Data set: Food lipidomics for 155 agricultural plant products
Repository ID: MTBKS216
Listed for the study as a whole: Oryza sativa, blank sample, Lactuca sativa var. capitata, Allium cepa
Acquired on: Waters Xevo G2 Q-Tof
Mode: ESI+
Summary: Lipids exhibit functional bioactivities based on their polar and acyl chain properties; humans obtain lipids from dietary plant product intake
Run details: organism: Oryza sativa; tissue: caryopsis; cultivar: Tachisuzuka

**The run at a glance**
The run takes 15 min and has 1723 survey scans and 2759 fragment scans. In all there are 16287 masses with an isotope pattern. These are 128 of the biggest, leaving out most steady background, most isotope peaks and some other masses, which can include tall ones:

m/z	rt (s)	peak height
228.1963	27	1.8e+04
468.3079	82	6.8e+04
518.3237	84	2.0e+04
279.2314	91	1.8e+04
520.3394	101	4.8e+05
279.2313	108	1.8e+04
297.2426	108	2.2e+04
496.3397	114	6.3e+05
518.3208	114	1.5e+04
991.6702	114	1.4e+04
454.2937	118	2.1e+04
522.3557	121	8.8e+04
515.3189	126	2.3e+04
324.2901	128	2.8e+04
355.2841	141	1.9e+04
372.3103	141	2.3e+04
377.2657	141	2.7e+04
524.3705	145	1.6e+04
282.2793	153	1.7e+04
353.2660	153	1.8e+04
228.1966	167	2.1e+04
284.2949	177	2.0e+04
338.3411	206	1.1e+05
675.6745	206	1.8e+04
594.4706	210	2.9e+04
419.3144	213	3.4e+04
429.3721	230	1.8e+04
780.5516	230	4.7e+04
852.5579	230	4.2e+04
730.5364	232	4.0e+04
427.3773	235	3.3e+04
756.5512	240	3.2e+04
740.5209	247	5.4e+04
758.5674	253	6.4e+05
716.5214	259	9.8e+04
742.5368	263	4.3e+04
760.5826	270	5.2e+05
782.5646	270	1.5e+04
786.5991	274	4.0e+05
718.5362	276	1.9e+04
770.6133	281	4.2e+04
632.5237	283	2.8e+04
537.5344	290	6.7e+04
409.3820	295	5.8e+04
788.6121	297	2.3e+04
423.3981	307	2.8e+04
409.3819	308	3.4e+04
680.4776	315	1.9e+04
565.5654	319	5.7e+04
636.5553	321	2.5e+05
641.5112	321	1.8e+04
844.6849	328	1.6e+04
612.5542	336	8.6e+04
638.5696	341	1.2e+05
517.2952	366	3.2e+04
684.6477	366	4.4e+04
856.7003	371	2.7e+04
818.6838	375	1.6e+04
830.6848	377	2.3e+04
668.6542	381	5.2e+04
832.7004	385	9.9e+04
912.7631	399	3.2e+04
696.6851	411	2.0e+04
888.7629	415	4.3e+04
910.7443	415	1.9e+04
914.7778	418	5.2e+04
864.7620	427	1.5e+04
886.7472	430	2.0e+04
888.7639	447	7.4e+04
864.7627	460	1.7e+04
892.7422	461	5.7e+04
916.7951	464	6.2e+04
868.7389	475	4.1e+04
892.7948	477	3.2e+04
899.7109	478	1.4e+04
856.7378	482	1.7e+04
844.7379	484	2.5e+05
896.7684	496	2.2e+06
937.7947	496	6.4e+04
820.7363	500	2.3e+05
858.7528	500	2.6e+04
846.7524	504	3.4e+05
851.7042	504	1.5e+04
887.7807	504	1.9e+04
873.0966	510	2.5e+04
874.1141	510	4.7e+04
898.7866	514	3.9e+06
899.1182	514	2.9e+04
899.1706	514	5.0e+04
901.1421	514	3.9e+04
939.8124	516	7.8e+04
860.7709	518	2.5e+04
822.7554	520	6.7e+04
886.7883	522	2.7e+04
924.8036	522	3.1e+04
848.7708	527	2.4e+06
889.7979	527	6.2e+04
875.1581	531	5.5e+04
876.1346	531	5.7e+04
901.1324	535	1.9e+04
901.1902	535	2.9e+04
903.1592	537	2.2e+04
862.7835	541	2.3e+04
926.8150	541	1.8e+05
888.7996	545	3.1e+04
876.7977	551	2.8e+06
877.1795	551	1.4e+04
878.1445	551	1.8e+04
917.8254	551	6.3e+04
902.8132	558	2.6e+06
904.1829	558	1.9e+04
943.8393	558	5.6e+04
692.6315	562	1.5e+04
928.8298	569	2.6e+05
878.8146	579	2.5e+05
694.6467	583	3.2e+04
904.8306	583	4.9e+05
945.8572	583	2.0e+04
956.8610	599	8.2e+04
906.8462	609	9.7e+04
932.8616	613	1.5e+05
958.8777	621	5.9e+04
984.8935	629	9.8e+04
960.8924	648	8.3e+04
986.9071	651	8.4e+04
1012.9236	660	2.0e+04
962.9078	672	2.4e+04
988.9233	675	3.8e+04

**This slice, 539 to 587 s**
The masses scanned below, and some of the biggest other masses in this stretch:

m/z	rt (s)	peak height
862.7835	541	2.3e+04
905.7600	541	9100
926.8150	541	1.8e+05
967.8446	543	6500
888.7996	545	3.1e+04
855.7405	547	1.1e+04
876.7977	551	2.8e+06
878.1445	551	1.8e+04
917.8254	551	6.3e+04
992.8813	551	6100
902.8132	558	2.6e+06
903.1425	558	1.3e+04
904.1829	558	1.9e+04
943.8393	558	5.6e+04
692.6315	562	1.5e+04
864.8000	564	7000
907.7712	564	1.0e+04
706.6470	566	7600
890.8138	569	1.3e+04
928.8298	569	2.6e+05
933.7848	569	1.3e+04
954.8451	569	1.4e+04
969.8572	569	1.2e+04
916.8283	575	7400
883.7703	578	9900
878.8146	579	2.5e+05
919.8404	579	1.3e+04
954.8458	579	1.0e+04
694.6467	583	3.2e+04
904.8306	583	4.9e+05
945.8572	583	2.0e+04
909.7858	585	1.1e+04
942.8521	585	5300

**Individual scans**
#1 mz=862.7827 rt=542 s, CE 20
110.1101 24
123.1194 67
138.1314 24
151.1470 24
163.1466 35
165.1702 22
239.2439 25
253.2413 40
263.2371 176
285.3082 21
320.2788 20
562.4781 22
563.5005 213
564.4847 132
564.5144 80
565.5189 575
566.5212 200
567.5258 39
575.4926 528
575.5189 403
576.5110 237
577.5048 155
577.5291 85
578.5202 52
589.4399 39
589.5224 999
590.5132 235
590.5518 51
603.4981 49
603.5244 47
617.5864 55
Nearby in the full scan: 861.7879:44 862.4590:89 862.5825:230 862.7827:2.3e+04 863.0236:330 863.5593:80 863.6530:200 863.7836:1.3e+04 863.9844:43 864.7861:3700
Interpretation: The ion is C54H104NO6+. Confidence 0.99. Likely class: Glycerolipids.
Fragment ions: 263.2371: C18H31O+; 563.5005: C36H67O4+; 565.5189: C36H69O4+; 575.4926: C36H65NO4+•; 576.5110: C37H68O4+•; 577.5048: C36H67NO4+•; 589.5224: C38H69O4+; 590.5132: C37H68NO4+; 590.5518: C38H72NO3+; 617.5864: C41H77O3+

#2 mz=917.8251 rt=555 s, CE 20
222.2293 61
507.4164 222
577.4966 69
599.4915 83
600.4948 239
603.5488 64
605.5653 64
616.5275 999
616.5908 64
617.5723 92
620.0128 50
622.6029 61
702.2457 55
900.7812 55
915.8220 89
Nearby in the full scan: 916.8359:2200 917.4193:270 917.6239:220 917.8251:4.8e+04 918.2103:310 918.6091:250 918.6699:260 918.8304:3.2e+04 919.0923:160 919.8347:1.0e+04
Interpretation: The ion is C57H109N2O6+. Another ion of the same compound would help confirm this. Confidence 0.97.
Fragment ions: 507.4164: C30H55N2O4+; 577.4966: C35H65N2O4+; 603.5488: C38H71N2O3+; 605.5653: C38H73N2O3+; 616.5275: C39H70NO4+; 617.5723: C37H77O6+

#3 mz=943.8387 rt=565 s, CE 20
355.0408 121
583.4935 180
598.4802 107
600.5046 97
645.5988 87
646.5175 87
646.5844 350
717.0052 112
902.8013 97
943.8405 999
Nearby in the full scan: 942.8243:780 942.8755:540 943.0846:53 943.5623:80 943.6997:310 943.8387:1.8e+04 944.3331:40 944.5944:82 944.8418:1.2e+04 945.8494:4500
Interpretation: The ion is C59H111N2O6+. Another ion of the same compound would help confirm this. Confidence 0.96.
Fragment ions: 583.4935: C35H67O6+; 646.5175: C40H70O6+•; 902.8013: C56H106N2O6+•; 943.8405: C59H111N2O6+ precursor

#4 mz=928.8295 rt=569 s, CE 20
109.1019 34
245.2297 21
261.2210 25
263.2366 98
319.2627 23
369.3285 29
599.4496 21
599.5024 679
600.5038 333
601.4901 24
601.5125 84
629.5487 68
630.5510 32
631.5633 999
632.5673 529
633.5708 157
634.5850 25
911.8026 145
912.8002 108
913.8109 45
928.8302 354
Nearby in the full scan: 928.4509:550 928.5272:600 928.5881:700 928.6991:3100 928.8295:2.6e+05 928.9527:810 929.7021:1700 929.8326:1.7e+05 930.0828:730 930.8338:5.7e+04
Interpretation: Level 3: TG 56:4 | C59H106O6 | [M+NH4]+.
Fragment ions: 263.2366: C18H31O+; 599.5024: C39H67O4+; 629.5487: C41H73O4+; 631.5633: C41H75O4+; 911.8026: C59H107O6+ (loss of NH3); 912.8002: C58H106NO6+ (loss of CH4); 928.8302: C59H110NO6+ precursor

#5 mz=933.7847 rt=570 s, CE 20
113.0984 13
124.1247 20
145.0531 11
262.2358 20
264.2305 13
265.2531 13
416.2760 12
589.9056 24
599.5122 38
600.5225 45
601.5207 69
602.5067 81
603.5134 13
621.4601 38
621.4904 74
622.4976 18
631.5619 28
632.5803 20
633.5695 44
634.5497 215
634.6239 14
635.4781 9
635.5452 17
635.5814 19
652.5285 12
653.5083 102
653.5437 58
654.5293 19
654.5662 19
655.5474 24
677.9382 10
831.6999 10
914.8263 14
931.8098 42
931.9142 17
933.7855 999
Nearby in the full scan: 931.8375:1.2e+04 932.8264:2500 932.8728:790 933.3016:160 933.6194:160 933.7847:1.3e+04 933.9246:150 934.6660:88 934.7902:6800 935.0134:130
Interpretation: Elutes with scan 4, and the two masses fit one molecule, C59H106O6, as [M+NH4]+ there and [M+Na]+ here. So this ion is probably C59H106NaO6+.
Fragment ions: 265.2531: C18H33O+; 600.5225: C41H69NaO+•; 601.5207: C39H69O4+; 602.5067: C40H67NaO2+•; 603.5134: C40H68NaO2+; 631.5619: C39H76NaO4+; 653.5083: C40H70NaO5+; 933.7855: C59H106NaO6+ precursor

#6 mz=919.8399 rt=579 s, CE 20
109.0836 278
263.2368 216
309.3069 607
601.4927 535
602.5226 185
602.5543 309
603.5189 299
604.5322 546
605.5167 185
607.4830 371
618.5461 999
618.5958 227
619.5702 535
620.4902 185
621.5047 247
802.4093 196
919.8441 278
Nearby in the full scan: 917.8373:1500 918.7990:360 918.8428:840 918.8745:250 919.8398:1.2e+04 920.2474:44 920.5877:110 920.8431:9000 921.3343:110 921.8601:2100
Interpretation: The ion is C57H111N2O6+. Another ion of the same compound would help confirm this. Confidence 0.98.
Fragment ions: 263.2368: C18H31O+; 602.5543: C39H72NO3+; 603.5189: C38H69NO4+•; 604.5322: C38H70NO4+; 605.5167: C38H69O5+; 607.4830: C36H65NO6+•; 618.5461: C39H72NO4+; 919.8441: C57H111N2O6+ precursor

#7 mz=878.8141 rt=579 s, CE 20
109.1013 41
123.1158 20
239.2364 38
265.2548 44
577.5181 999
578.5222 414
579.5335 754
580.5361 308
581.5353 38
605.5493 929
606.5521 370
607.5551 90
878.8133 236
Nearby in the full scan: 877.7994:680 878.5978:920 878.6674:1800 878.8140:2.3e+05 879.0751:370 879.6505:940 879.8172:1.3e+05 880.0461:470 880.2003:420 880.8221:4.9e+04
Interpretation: Lipid: TG 52:1 (C55H104O6, [M+NH4]+).
Fragment ions: 109.1013: C8H13+; 577.5181: C37H69O4+; 579.5335: C37H71O4+; 605.5493: C39H73O4+; 878.8133: C55H108NO6+ precursor

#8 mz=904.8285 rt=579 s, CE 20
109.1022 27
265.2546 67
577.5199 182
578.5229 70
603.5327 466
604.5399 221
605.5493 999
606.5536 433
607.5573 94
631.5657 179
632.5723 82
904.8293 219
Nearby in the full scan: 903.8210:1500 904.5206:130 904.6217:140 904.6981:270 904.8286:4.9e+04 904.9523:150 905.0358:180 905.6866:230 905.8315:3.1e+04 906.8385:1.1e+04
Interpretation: [M+NH4]+ of TG 54:2, C57H106O6 (rule-based lipid annotation).
Fragment ions: 577.5199: C37H69O4+; 603.5327: C39H71O4+; 604.5399: C39H72O4+•; 605.5493: C39H73O4+; 631.5657: C41H75O4+; 904.8293: C57H110NO6+ precursor

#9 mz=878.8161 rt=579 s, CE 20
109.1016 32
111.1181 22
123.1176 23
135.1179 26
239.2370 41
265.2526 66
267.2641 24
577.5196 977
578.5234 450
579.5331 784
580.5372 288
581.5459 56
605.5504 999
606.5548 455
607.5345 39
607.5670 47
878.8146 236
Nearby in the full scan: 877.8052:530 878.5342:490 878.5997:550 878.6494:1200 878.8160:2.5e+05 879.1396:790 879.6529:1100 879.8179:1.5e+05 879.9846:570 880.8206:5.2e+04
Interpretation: Lipid: TG 52:1 (C55H104O6, [M+NH4]+).
Fragment ions: 239.2370: C16H31O+; 265.2526: C18H33O+; 577.5196: C37H69O4+; 579.5331: C37H71O4+; 605.5504: C39H73O4+; 607.5670: C39H75O4+; 878.8146: C55H108NO6+ precursor

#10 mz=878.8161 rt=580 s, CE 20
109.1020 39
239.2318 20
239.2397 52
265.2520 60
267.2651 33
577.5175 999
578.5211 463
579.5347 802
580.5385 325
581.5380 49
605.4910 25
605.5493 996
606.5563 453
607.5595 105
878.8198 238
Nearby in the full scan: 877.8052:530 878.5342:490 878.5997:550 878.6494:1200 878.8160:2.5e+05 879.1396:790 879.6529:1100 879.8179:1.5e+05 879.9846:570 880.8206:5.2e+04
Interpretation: Lipid: TG 52:1 (C55H104O6, [M+NH4]+).
Fragment ions: 265.2520: C18H33O+; 577.5175: C37H69O4+; 579.5347: C37H71O4+; 605.5493: C39H73O4+; 878.8198: C55H108NO6+ precursor

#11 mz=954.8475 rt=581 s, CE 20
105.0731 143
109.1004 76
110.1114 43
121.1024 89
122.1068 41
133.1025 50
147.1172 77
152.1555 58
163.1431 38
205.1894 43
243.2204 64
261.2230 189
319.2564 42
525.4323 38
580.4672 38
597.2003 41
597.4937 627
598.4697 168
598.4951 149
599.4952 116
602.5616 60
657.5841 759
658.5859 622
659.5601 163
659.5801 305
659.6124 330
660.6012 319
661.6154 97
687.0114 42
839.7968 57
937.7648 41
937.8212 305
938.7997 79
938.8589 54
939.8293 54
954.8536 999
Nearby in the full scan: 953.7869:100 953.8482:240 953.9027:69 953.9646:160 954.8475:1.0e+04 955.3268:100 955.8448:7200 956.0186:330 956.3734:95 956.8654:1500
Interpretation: The ion is C61H112NO6+. Confidence 0.98. Likely class: Glycerolipids.
Fragment ions: 109.1004: C8H13+; 147.1172: C11H15+; 525.4323: C35H57O3+; 657.5841: C43H77O4+; 658.5859: C43H78O4+•; 659.5601: C42H75O5+; 660.6012: C43H80O4+•; 839.7968: C60H103O+; 937.8212: C61H109O6+ (loss of NH3); 954.8536: C61H112NO6+ precursor

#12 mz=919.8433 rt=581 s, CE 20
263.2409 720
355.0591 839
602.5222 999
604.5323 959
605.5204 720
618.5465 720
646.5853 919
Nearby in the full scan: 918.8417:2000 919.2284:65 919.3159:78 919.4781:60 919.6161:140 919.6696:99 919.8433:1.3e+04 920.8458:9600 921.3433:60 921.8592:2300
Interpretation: The ion is C57H111N2O6+. Another ion of the same compound would help confirm this. Confidence 0.97.
Fragment ions: 604.5323: C38H70NO4+; 618.5465: C39H72NO4+

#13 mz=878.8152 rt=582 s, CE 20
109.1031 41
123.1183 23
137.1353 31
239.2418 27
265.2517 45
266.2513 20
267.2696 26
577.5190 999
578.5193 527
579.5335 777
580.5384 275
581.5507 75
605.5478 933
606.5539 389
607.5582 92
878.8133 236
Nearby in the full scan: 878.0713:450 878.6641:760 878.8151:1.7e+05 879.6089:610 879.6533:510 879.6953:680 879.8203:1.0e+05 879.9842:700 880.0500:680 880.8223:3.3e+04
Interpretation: [M+NH4]+ of TG 52:1, C55H104O6 (rule-based lipid annotation).
Fragment ions: 265.2517: C18H33O+; 577.5190: C37H69O4+; 579.5335: C37H71O4+; 581.5507: C37H73O4+; 605.5478: C39H73O4+; 878.8133: C55H108NO6+ precursor

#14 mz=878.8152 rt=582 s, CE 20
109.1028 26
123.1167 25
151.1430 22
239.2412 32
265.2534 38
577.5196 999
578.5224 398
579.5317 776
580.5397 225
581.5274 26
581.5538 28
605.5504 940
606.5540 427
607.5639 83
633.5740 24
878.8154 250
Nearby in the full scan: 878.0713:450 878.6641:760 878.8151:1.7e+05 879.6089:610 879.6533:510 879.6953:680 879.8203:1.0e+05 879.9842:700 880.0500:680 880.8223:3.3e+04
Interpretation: triacylglycerol; TG 52:1; C55H104O6; [M+NH4]+. Only the total of carbons and double bonds is known.
Fragment ions: 577.5196: C37H69O4+; 579.5317: C37H71O4+; 605.5504: C39H73O4+; 607.5639: C39H75O4+; 878.8154: C55H108NO6+ precursor

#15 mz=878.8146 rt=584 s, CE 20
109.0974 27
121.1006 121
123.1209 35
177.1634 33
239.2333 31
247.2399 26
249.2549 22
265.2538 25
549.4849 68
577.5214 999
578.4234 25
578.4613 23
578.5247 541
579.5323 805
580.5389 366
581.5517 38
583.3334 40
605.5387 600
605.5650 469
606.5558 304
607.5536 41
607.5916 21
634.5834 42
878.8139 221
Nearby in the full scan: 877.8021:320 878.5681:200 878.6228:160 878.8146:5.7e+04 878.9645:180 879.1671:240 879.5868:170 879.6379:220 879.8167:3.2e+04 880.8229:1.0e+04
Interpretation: The ion is C55H108NO6+. Confidence 1.00. Likely class: Glycerolipids.
Fragment ions: 121.1006: C9H13+; 549.4849: C35H65O4+; 577.5214: C37H69O4+; 579.5323: C37H71O4+; 605.5387: C38H71NO4+•; 878.8139: C55H108NO6+ precursor

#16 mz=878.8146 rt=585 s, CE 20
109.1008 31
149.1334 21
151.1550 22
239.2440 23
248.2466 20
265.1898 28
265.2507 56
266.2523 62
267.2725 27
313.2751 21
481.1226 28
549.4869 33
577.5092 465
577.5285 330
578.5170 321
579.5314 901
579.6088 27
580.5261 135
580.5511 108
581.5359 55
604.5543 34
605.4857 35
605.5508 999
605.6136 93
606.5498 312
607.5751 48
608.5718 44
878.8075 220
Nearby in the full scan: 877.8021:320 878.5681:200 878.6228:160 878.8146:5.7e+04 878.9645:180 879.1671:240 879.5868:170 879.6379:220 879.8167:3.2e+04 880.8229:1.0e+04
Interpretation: The ion is C55H108NO6+. Confidence 0.99. Likely class: Glycerolipids.
Fragment ions: 577.5092: C36H67NO4+•; 578.5170: C36H68NO4+; 579.5314: C37H71O4+; 605.5508: C39H73O4+; 878.8075: C55H108NO6+ precursor

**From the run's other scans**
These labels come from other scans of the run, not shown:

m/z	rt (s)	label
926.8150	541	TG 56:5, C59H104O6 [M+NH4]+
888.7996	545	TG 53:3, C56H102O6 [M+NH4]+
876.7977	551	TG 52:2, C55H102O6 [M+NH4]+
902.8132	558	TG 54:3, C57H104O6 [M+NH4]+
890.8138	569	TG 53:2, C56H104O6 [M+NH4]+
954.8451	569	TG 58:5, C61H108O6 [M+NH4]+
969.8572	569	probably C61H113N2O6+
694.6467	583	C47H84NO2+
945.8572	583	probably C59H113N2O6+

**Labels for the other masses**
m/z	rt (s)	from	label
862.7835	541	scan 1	C54H104NO6+
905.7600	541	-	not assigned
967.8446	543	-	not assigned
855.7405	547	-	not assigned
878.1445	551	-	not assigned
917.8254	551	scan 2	probably C57H109N2O6+
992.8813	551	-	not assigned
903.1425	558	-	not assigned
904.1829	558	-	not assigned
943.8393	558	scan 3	probably C59H111N2O6+
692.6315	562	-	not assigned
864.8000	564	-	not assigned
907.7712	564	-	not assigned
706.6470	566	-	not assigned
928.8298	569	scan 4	TG 56:4, C59H106O6 [M+NH4]+
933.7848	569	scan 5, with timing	probably [M+Na]+ of the molecule that gives 928.8298 (TG 56:4)
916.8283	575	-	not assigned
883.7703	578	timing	probably [M+Na]+ of the molecule that gives 878.8146 (TG 52:1)
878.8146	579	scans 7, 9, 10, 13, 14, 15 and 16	TG 52:1, C55H104O6 [M+NH4]+
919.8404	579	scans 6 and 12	probably C57H111N2O6+
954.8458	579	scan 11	C61H112NO6+
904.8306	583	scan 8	TG 54:2, C57H106O6 [M+NH4]+
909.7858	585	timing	probably [M+Na]+ of the molecule that gives 904.8306 (TG 54:2)
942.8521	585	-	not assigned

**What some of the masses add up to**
- At 569 s, 2 masses probably come from one molecule, TG 56:4 (C59H106O6): 928.8298 [M+NH4]+ and 933.7848 [M+Na]+.
- At 579 s, 2 masses probably come from one molecule, TG 52:1 (C55H104O6): 878.8146 [M+NH4]+ and 883.7703 [M+Na]+.
- At 583 s, 2 masses probably come from one molecule, TG 54:2 (C57H106O6): 904.8306 [M+NH4]+ and 909.7858 [M+Na]+.